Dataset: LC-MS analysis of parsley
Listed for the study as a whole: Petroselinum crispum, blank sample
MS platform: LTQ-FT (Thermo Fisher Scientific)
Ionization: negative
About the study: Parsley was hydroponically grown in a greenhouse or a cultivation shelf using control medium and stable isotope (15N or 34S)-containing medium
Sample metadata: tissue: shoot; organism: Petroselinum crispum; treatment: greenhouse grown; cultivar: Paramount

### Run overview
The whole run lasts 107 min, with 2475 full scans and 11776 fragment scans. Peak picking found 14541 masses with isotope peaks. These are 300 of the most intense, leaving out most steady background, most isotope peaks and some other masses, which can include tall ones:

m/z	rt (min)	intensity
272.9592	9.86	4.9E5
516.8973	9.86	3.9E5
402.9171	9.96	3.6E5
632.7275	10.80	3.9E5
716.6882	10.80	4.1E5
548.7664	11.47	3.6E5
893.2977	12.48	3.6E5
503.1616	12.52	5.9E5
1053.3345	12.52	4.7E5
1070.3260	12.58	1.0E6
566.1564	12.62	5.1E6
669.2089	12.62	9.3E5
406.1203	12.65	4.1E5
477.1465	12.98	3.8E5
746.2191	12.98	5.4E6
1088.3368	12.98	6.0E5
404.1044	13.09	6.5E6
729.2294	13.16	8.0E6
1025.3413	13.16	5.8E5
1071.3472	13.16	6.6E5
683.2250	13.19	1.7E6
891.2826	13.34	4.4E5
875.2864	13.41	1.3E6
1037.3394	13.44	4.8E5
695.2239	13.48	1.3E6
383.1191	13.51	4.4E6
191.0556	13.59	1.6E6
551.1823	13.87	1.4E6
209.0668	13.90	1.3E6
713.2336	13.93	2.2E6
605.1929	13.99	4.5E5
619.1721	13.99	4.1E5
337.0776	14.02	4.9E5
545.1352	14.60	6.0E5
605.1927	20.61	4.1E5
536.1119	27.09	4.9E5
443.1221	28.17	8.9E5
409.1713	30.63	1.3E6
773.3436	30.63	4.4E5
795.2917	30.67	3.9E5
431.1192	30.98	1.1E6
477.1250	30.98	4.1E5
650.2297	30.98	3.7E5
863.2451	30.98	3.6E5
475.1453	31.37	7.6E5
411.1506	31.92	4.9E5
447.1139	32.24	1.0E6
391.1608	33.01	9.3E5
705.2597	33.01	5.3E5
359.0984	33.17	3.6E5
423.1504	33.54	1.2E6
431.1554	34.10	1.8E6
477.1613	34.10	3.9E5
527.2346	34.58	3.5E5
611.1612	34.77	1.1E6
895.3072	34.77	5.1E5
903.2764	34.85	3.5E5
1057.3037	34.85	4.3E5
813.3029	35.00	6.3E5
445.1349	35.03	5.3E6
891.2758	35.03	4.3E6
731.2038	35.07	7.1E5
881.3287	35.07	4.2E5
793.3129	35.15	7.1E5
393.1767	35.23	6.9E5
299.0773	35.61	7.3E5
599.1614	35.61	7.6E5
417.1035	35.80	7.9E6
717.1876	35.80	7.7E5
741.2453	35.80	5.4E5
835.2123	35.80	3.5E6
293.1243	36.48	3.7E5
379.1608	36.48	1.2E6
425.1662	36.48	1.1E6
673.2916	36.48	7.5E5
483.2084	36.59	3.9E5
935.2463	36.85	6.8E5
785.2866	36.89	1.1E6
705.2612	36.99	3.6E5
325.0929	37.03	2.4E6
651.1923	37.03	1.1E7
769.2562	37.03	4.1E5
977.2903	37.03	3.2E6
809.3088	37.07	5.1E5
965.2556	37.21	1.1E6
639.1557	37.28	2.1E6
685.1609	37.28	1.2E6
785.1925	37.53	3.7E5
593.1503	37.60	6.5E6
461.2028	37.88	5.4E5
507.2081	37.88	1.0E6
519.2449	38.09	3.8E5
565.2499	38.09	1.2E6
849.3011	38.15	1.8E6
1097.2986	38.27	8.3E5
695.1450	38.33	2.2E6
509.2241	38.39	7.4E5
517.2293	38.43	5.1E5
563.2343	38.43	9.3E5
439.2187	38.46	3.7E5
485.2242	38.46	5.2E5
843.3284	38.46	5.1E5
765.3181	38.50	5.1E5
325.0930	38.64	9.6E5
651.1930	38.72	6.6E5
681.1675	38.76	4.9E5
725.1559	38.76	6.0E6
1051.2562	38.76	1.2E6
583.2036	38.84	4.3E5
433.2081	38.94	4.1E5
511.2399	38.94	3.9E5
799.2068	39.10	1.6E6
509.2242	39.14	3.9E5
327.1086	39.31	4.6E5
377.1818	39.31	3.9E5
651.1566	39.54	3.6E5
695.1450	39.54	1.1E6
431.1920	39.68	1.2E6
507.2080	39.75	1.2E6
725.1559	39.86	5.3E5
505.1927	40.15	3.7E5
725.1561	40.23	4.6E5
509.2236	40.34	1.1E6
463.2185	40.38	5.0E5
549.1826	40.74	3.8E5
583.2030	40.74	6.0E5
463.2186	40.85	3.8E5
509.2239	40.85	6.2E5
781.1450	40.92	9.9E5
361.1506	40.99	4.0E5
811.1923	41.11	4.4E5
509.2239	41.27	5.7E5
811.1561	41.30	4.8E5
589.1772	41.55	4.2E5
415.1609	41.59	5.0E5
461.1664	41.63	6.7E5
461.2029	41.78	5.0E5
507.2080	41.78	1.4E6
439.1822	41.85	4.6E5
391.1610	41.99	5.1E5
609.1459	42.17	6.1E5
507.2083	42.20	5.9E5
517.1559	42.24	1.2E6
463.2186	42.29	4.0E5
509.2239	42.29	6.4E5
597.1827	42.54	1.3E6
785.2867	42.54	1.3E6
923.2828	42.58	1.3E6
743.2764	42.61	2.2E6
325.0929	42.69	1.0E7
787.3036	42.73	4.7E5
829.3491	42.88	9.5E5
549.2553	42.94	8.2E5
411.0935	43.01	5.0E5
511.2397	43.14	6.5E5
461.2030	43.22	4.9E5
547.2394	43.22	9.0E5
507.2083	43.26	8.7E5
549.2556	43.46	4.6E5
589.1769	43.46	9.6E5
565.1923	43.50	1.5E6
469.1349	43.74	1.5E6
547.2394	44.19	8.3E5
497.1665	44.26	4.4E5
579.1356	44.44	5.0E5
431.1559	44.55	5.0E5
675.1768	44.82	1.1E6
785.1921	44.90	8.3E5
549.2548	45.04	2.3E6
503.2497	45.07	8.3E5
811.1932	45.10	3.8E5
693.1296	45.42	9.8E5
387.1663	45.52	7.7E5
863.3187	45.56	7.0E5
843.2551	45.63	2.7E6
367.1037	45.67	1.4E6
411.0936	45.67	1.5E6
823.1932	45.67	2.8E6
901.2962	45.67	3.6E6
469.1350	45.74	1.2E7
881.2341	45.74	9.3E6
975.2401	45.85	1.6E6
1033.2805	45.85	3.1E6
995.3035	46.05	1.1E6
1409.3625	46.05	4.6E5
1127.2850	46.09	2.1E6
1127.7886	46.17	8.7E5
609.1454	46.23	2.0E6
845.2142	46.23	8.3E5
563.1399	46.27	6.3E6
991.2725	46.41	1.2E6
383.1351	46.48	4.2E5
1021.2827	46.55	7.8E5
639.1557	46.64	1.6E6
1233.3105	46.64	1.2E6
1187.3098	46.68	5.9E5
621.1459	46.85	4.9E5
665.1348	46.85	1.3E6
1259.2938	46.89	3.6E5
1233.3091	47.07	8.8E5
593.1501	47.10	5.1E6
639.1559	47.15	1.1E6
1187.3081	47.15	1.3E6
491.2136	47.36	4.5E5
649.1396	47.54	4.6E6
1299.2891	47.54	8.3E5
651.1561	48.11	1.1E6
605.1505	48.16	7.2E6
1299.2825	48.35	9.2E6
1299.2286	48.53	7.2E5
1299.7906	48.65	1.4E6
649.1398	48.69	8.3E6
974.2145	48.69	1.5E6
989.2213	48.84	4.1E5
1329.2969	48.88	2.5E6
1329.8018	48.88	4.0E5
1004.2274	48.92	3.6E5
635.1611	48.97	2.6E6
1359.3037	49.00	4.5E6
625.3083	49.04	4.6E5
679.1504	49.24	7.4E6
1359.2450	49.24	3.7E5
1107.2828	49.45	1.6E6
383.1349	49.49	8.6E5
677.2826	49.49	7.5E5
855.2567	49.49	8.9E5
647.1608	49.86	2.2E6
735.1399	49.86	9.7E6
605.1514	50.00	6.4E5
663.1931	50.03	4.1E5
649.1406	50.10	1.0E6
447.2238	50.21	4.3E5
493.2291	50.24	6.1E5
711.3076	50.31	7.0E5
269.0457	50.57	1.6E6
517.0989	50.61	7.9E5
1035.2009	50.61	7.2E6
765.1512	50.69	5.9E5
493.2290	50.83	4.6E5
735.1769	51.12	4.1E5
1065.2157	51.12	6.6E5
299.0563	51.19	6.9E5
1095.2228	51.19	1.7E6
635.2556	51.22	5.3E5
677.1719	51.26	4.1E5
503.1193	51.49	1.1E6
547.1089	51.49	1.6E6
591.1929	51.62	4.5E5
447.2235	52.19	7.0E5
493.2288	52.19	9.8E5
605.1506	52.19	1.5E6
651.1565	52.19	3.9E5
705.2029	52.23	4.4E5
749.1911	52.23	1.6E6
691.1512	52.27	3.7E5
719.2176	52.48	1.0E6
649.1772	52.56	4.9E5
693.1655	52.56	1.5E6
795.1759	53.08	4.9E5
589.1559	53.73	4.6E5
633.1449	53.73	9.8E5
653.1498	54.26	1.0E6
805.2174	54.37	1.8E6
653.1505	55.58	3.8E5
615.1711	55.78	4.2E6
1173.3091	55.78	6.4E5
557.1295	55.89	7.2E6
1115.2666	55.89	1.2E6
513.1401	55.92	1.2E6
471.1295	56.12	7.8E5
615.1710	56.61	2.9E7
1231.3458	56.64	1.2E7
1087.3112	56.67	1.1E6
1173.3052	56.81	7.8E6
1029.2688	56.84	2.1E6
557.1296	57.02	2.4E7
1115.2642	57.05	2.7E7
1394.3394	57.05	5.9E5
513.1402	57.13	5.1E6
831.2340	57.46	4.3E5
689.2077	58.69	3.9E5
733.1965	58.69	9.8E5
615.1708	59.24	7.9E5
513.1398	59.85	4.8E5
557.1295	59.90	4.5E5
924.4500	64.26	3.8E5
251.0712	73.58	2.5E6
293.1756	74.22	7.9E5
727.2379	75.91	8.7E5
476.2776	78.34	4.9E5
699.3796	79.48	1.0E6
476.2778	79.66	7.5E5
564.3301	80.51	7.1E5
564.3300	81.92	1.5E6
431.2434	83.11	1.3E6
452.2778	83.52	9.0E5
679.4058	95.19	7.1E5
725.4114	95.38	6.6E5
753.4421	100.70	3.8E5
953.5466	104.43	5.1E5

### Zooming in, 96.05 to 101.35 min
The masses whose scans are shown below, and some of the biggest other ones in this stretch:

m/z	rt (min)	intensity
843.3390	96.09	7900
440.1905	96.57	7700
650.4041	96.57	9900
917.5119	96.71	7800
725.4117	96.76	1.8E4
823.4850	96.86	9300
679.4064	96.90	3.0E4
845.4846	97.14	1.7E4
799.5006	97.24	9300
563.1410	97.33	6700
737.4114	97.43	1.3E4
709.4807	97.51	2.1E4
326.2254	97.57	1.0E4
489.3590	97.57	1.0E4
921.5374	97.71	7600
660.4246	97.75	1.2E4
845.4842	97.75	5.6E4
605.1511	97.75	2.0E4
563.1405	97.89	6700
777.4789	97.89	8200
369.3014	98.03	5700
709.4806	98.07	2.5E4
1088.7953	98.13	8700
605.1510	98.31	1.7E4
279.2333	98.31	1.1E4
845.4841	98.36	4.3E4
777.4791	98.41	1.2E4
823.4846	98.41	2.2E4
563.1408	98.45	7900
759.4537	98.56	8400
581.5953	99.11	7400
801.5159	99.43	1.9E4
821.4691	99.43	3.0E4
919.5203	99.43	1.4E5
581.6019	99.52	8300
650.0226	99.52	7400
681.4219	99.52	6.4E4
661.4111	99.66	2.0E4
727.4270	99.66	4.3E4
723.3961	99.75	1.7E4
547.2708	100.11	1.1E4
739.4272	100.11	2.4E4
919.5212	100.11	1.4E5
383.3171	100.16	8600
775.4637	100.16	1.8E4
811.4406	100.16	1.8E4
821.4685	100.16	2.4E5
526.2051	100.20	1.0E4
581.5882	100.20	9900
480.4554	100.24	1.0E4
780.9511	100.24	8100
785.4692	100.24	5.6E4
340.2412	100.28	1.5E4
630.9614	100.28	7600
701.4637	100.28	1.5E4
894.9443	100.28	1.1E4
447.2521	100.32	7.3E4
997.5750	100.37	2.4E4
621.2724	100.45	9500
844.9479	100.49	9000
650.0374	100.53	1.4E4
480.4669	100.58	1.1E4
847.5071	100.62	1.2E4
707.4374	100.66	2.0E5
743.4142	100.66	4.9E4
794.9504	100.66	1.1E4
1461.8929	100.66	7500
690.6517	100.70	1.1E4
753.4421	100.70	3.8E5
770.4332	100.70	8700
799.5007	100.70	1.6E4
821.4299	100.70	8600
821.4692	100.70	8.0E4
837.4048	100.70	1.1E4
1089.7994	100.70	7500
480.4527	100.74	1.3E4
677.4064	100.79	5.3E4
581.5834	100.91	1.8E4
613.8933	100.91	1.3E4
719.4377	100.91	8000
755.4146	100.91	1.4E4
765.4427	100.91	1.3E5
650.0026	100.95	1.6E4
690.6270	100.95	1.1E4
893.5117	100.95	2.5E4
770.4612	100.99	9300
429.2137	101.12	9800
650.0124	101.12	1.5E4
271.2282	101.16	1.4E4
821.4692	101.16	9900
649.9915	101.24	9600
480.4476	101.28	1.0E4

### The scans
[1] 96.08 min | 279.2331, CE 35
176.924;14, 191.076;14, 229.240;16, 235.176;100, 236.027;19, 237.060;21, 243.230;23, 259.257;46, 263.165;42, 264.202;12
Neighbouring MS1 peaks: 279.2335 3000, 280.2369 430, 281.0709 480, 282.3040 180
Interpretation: Best ion formula, uncertain: C18H31O2-. Some main peaks are unassigned, so the spectrum may be mixed.

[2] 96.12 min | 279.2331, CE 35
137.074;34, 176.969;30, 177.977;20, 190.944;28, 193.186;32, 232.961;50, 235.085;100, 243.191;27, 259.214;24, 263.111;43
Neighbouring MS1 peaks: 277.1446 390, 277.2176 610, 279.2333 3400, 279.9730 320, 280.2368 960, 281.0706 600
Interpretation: Best ion formula, uncertain: C18H31O2-. Some main peaks are unassigned, so the spectrum may be mixed.

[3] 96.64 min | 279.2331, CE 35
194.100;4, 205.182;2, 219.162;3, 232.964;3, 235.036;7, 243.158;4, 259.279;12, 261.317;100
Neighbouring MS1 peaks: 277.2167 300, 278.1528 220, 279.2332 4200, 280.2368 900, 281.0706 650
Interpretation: Best ion formula, uncertain: C18H31O2-. Some main peaks are unassigned, so the spectrum may be mixed.

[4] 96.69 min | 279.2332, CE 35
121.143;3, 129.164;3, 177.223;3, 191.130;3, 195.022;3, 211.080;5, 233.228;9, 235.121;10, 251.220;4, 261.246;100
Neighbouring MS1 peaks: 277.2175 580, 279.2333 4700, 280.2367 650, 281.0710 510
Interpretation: Best ion formula, uncertain: C18H31O2-. Some main peaks are unassigned, so the spectrum may be mixed.

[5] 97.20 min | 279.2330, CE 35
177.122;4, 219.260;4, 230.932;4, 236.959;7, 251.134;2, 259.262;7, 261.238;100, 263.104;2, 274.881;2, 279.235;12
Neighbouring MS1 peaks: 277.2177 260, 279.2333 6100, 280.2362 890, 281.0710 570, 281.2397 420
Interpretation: Best ion formula, uncertain: C18H31O2-. Some main peaks are unassigned, so the spectrum may be mixed.

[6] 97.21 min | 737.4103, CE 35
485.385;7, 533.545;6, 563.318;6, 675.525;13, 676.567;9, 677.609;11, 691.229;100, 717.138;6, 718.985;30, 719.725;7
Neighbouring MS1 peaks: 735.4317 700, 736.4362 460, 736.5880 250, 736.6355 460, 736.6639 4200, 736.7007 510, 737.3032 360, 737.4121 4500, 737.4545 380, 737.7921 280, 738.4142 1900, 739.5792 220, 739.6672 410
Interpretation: Best ion formula, uncertain: C39H61O13-. Some main peaks are unassigned, so the spectrum may be mixed. The spectrum may be mixed.

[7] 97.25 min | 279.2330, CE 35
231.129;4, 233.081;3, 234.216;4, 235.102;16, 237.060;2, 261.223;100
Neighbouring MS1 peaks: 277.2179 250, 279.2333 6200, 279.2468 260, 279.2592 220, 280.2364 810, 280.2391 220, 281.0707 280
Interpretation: Best ion formula, uncertain: C18H31O2-. A better scan would help confirm this. Estimated probability 0.70.
Assigned peaks: 261.223 = C18H29O- loss of H2O

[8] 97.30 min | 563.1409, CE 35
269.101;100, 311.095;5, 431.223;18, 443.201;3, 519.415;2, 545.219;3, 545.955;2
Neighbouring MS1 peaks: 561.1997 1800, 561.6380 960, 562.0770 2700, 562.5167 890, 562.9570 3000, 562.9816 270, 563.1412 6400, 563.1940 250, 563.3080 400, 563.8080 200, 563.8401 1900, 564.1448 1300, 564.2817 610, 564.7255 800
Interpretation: Composition C26H27O14-; not identified further. A better scan would help confirm this. The spectrum may be mixed.

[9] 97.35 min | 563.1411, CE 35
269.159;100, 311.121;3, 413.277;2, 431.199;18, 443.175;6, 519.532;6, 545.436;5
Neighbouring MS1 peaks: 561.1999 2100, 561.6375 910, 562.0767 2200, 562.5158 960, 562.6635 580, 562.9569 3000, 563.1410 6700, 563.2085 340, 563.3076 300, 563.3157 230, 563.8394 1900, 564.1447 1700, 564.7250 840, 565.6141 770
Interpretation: Composition C26H27O14-; not identified further. A better scan would help confirm this. The spectrum may be mixed.

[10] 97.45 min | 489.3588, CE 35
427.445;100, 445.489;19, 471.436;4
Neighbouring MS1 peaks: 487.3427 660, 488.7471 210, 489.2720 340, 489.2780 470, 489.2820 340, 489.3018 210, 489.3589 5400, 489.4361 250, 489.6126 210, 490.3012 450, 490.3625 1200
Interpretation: Best ion formula, uncertain: C30H49O5-. A better scan would help confirm this. Some main peaks are unassigned, so the spectrum may be mixed.

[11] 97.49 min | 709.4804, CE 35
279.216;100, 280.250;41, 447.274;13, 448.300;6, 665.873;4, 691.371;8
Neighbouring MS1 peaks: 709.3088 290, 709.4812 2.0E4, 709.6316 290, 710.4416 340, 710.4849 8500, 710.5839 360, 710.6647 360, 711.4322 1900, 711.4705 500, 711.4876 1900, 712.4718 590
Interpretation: Best ion formula, uncertain: C40H70O8P-. A better scan would help confirm this.

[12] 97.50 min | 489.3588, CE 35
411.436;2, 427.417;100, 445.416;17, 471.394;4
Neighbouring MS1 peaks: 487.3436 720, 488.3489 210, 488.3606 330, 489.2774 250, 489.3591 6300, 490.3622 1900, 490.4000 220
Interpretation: Best ion formula, uncertain: C30H49O5-. A better scan would help confirm this. Some main peaks are unassigned, so the spectrum may be mixed.

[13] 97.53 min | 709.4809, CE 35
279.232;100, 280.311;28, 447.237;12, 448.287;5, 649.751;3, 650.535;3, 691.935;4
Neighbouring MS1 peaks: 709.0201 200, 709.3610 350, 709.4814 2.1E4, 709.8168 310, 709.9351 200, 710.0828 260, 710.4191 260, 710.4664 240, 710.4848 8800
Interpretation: Ion C40H70O8P-, likely [M-H]- of C40H71O8P; structure open. Estimated probability 0.86. Class: Glycerophospholipids.
Assigned peaks: 279.232 = C18H31O2-

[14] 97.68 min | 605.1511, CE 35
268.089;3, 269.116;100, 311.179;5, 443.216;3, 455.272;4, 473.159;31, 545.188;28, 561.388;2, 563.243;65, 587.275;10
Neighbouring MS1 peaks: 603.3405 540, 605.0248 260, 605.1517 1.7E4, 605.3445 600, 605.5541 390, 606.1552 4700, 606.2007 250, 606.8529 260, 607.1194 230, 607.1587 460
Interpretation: Best ion formula, uncertain: C28H29O15-. A better scan would help confirm this. Some main peaks are unassigned, so the spectrum may be mixed.

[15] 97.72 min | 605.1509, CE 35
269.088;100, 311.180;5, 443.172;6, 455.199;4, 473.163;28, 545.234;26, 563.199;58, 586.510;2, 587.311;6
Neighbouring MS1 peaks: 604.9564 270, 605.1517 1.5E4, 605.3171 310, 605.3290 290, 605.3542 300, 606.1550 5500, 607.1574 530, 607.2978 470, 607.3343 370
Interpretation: Best ion formula, uncertain: C28H29O15-. A better scan would help confirm this. Some main peaks are unassigned, so the spectrum may be mixed.

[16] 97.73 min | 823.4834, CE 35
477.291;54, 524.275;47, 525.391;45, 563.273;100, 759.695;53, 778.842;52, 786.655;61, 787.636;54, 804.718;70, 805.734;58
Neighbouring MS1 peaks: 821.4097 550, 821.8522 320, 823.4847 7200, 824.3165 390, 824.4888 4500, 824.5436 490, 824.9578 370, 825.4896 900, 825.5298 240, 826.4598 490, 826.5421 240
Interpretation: Best ion formula, uncertain: C44H71O14-. Some main peaks are unassigned, so the spectrum may be mixed.

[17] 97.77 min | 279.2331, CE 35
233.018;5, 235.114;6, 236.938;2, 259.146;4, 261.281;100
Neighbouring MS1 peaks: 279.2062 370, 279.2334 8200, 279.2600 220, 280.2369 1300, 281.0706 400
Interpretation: Best ion formula, uncertain: C18H31O2-. Some main peaks are unassigned, so the spectrum may be mixed.

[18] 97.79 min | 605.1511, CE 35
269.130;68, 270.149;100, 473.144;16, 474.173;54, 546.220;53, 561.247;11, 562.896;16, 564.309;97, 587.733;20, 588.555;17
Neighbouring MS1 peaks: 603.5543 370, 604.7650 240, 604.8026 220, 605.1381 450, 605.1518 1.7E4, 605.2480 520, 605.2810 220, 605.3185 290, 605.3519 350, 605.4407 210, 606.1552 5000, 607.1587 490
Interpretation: Best ion formula, uncertain: C28H29O15-. A better scan would help confirm this. Some main peaks are unassigned, so the spectrum may be mixed.

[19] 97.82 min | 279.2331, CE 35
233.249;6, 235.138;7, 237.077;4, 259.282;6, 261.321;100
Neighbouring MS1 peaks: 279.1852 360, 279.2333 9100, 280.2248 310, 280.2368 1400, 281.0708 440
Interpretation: Best ion formula, uncertain: C18H31O2-. Some main peaks are unassigned, so the spectrum may be mixed.

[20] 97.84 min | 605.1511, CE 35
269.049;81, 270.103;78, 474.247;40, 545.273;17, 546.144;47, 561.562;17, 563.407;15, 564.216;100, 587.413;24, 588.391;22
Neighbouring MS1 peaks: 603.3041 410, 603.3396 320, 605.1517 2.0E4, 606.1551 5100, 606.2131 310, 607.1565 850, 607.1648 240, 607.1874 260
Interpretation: Best ion formula, uncertain: C28H29O15-. Some main peaks are unassigned, so the spectrum may be mixed.

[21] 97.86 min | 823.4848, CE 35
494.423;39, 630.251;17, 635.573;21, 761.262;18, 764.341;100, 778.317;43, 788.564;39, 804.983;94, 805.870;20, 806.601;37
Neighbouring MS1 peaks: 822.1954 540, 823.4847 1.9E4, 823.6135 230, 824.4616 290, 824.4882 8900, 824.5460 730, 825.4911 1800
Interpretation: Best ion formula, uncertain: C44H71O14-. Some main peaks are unassigned, so the spectrum may be mixed.

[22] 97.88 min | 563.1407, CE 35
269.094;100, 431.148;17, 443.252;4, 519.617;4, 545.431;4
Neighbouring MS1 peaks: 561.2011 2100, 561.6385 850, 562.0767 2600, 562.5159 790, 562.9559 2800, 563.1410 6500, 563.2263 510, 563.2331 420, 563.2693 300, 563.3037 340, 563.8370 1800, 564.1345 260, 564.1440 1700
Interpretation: Composition C26H27O14-; not identified further. A better scan would help confirm this. Some main peaks are unassigned, so the spectrum may be mixed. The spectrum may be mixed.

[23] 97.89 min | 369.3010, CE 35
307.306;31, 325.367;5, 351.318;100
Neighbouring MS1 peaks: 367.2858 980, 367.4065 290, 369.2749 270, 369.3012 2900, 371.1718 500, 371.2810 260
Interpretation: Ion C22H41O4-, likely [M-H]- of C22H42O4; structure open. Some main peaks are unassigned, so the spectrum may be mixed.

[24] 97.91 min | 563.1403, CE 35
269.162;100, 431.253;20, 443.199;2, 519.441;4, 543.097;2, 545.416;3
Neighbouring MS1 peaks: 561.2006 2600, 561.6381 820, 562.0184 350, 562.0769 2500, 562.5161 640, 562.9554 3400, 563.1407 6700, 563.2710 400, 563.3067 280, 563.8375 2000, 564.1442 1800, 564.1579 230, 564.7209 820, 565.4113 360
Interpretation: Composition C26H27O14-; not identified further. A better scan would help confirm this. The spectrum may be mixed.

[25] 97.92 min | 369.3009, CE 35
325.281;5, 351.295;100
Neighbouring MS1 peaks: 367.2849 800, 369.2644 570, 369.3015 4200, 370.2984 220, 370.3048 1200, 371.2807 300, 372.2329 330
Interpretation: Composition C22H41O4-; not identified further.

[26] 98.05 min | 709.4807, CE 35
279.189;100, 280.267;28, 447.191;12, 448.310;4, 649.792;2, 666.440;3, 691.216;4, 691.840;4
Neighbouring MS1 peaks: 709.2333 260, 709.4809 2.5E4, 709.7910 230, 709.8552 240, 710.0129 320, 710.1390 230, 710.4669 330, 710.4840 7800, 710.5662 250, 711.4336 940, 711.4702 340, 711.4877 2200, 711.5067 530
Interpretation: Ion C40H70O8P-, likely [M-H]- of C40H71O8P; structure open. Estimated probability 0.90. Class: Glycerophospholipids. A better scan would help confirm this.

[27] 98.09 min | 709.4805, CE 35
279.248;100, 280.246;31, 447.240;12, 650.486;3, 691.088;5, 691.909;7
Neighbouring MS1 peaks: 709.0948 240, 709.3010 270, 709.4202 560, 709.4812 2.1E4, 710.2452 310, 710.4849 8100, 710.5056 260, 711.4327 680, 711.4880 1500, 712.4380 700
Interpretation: Composition C40H70O8P-; not identified further. A better scan would help confirm this.

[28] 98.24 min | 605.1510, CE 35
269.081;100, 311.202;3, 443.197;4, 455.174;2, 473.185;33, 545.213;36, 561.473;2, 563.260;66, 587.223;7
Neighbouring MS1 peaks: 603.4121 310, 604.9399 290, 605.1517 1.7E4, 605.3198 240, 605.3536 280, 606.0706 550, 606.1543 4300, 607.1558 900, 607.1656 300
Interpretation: Best ion formula, uncertain: C28H29O15-. A better scan would help confirm this.

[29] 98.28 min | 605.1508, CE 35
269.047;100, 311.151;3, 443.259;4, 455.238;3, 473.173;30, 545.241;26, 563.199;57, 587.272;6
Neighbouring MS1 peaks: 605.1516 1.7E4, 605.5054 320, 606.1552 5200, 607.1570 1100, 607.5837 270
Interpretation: Best ion formula, uncertain: C28H29O15-. A better scan would help confirm this. Some main peaks are unassigned, so the spectrum may be mixed.

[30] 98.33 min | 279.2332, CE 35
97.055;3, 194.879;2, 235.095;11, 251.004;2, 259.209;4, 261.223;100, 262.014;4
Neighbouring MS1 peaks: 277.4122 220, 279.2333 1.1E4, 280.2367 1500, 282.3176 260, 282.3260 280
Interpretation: Composition C18H31O2-; not identified further. Estimated probability 0.93.
Assigned peaks: 261.223 = C18H29O- loss of H2O

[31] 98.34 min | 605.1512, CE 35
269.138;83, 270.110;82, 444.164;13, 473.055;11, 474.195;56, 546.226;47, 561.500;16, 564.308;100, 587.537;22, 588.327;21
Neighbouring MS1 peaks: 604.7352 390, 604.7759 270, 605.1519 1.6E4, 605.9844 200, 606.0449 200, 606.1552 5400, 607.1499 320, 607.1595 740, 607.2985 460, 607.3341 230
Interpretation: Best ion formula, uncertain: C28H29O15-. A better scan would help confirm this. Some main peaks are unassigned, so the spectrum may be mixed.

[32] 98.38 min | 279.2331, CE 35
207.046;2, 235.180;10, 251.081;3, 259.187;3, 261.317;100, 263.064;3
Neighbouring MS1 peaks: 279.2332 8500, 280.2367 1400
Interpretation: Best ion formula, uncertain: C18H31O2-. Some main peaks are unassigned, so the spectrum may be mixed.

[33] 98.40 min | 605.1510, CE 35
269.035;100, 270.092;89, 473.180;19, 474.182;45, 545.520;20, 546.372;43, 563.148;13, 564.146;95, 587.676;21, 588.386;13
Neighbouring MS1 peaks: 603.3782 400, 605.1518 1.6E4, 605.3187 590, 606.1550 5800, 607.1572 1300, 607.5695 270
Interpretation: Best ion formula, uncertain: C28H29O15-. A better scan would help confirm this. Some main peaks are unassigned, so the spectrum may be mixed.

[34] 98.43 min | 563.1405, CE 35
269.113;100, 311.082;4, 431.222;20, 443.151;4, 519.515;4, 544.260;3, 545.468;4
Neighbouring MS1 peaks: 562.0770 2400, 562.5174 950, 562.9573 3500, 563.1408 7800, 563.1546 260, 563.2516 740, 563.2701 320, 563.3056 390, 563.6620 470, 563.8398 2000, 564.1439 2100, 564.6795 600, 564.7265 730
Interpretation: Best ion formula, uncertain: C26H27O14-. A better scan would help confirm this. Some main peaks are unassigned, so the spectrum may be mixed. The spectrum may be mixed.

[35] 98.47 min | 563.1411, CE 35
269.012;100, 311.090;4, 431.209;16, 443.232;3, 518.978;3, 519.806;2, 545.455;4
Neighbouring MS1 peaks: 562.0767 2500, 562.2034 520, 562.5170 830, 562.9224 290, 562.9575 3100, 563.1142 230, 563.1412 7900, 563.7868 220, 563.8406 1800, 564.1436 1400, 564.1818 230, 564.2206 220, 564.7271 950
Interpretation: Composition C26H27O14-; not identified further. A better scan would help confirm this.

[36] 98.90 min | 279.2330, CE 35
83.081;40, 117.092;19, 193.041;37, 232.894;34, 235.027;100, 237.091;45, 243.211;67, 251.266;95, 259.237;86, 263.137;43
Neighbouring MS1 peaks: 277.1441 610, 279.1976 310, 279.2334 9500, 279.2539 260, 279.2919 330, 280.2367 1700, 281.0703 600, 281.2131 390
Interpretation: Best ion formula, uncertain: C18H31O2-. Some main peaks are unassigned, so the spectrum may be mixed.

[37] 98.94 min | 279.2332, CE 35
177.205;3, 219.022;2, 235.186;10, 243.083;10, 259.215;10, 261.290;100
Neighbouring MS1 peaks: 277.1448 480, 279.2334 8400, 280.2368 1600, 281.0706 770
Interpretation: Best ion formula, uncertain: C18H31O2-. A better scan would help confirm this. Some main peaks are unassigned, so the spectrum may be mixed.

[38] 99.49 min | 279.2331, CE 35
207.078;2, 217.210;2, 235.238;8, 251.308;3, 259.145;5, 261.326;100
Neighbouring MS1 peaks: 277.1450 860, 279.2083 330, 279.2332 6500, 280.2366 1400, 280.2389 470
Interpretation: Best ion formula, uncertain: C18H31O2-. A better scan would help confirm this. Some main peaks are unassigned, so the spectrum may be mixed.

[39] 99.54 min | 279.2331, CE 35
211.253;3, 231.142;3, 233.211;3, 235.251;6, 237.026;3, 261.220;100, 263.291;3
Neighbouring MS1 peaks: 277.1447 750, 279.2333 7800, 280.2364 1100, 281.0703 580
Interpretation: Best ion formula, uncertain: C18H31O2-. A better scan would help confirm this.

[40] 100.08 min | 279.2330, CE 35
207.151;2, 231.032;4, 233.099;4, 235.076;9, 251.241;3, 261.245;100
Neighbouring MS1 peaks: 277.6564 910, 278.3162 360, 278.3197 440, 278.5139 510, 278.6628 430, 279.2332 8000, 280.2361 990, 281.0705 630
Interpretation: Best ion formula, uncertain: C18H31O2-. A better scan would help confirm this. Some main peaks are unassigned, so the spectrum may be mixed.

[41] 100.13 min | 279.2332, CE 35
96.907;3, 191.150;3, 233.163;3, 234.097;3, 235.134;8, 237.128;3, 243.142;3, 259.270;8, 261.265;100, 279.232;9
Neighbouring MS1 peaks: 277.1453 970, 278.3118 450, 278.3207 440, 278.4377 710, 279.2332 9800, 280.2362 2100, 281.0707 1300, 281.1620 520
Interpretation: Best ion formula, uncertain: C18H31O2-. A better scan would help confirm this. Some main peaks are unassigned, so the spectrum may be mixed.

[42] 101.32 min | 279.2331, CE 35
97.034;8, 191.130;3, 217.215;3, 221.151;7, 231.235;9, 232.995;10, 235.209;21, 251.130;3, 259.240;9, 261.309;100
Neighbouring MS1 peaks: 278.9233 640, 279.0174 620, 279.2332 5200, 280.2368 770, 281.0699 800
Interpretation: Best ion formula, uncertain: C18H31O2-. This ion alone may not settle the call. Some main peaks are unassigned, so the spectrum may be mixed.

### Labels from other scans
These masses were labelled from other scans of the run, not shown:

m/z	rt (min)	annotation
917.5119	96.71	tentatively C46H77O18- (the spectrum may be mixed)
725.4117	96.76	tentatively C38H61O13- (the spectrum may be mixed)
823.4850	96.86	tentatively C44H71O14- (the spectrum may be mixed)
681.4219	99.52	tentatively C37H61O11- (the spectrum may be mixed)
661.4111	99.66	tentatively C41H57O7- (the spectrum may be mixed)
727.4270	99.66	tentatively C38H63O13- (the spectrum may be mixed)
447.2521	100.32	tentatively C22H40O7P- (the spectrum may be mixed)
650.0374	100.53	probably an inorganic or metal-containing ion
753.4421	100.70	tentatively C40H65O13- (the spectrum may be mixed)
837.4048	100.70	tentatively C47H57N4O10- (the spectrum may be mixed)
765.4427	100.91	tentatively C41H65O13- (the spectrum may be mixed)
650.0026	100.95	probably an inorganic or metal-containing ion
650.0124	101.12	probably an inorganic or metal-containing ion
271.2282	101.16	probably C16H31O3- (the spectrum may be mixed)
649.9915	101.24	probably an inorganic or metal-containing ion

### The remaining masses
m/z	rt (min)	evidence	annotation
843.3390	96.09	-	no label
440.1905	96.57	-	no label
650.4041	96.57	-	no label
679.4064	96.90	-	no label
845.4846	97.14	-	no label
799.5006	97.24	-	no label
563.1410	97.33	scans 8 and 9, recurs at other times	probably C26H27O14- (the spectrum may be mixed) (perhaps background, or a peak's tail)
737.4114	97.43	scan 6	tentatively C39H61O13- (the spectrum may be mixed)
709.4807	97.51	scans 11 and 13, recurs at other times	probably C40H71O8P [M-H]- (perhaps background, or a peak's tail)
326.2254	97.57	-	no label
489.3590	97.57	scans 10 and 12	tentatively C30H49O5- (the spectrum may be mixed)
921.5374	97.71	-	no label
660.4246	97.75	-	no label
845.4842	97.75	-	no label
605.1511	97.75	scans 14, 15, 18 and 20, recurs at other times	tentatively C28H29O15- (the spectrum may be mixed) (perhaps background, or a peak's tail)
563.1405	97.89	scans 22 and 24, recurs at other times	probably C26H27O14- (the spectrum may be mixed) (perhaps background, or a peak's tail)
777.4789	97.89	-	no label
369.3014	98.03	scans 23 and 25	probably C22H42O4 [M-H]- (the spectrum may be mixed)
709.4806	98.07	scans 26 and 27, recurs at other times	probably C40H71O8P [M-H]- (perhaps background, or a peak's tail)
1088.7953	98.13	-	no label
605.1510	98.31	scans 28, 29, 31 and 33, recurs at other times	tentatively C28H29O15- (perhaps background, or a peak's tail)
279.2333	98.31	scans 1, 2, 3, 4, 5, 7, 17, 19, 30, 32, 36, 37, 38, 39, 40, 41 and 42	tentatively C18H31O2- (the spectrum may be mixed)
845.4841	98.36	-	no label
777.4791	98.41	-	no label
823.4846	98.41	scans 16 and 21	tentatively C44H71O14- (the spectrum may be mixed)
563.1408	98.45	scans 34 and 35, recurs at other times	tentatively C26H27O14- (the spectrum may be mixed) (perhaps background, or a peak's tail)
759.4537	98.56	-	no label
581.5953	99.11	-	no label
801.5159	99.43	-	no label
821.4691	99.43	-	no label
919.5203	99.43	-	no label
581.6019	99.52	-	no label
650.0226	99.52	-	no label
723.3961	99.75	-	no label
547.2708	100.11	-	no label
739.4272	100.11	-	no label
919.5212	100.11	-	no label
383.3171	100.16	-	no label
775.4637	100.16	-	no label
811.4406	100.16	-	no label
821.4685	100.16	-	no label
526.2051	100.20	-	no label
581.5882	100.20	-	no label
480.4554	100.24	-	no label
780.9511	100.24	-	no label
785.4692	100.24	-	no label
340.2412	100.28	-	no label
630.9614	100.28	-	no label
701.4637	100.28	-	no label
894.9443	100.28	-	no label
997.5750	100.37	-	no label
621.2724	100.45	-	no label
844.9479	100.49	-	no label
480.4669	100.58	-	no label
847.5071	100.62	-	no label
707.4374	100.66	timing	probably [M-H]- of the molecule that gives 753.4421 (tentatively C39H64O11)
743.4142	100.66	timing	probably [M+Cl]- of the molecule that gives 753.4421 (tentatively C39H64O11)
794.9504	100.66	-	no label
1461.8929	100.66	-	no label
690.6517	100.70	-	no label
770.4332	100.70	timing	probably [M+NO3]- of the molecule that gives 753.4421 (tentatively C39H64O11)
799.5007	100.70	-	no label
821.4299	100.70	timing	probably [M+HCOO+HCOONa]- of the molecule that gives 753.4421 (tentatively C39H64O11)
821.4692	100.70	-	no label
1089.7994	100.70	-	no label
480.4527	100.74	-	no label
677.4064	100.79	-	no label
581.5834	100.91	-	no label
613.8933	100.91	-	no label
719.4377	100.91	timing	probably [M-H]- of the molecule that gives 765.4427 (tentatively C40H64O11)
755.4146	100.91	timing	probably [M+Cl]- of the molecule that gives 765.4427 (tentatively C40H64O11)
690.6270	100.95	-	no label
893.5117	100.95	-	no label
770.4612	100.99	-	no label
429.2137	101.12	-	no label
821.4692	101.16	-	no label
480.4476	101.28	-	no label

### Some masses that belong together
- At 100.70 min, 5 masses probably come from one molecule, C39H64O11: 753.4421 [M+HCOO]-, 707.4374 [M-H]-, 743.4142 [M+Cl]-, 770.4332 [M+NO3]- and 821.4299 [M+HCOO+HCOONa]-.
- At 100.91 min, 3 masses probably come from one molecule, C40H64O11: 765.4427 [M+HCOO]-, 719.4377 [M-H]- and 755.4146 [M+Cl]-.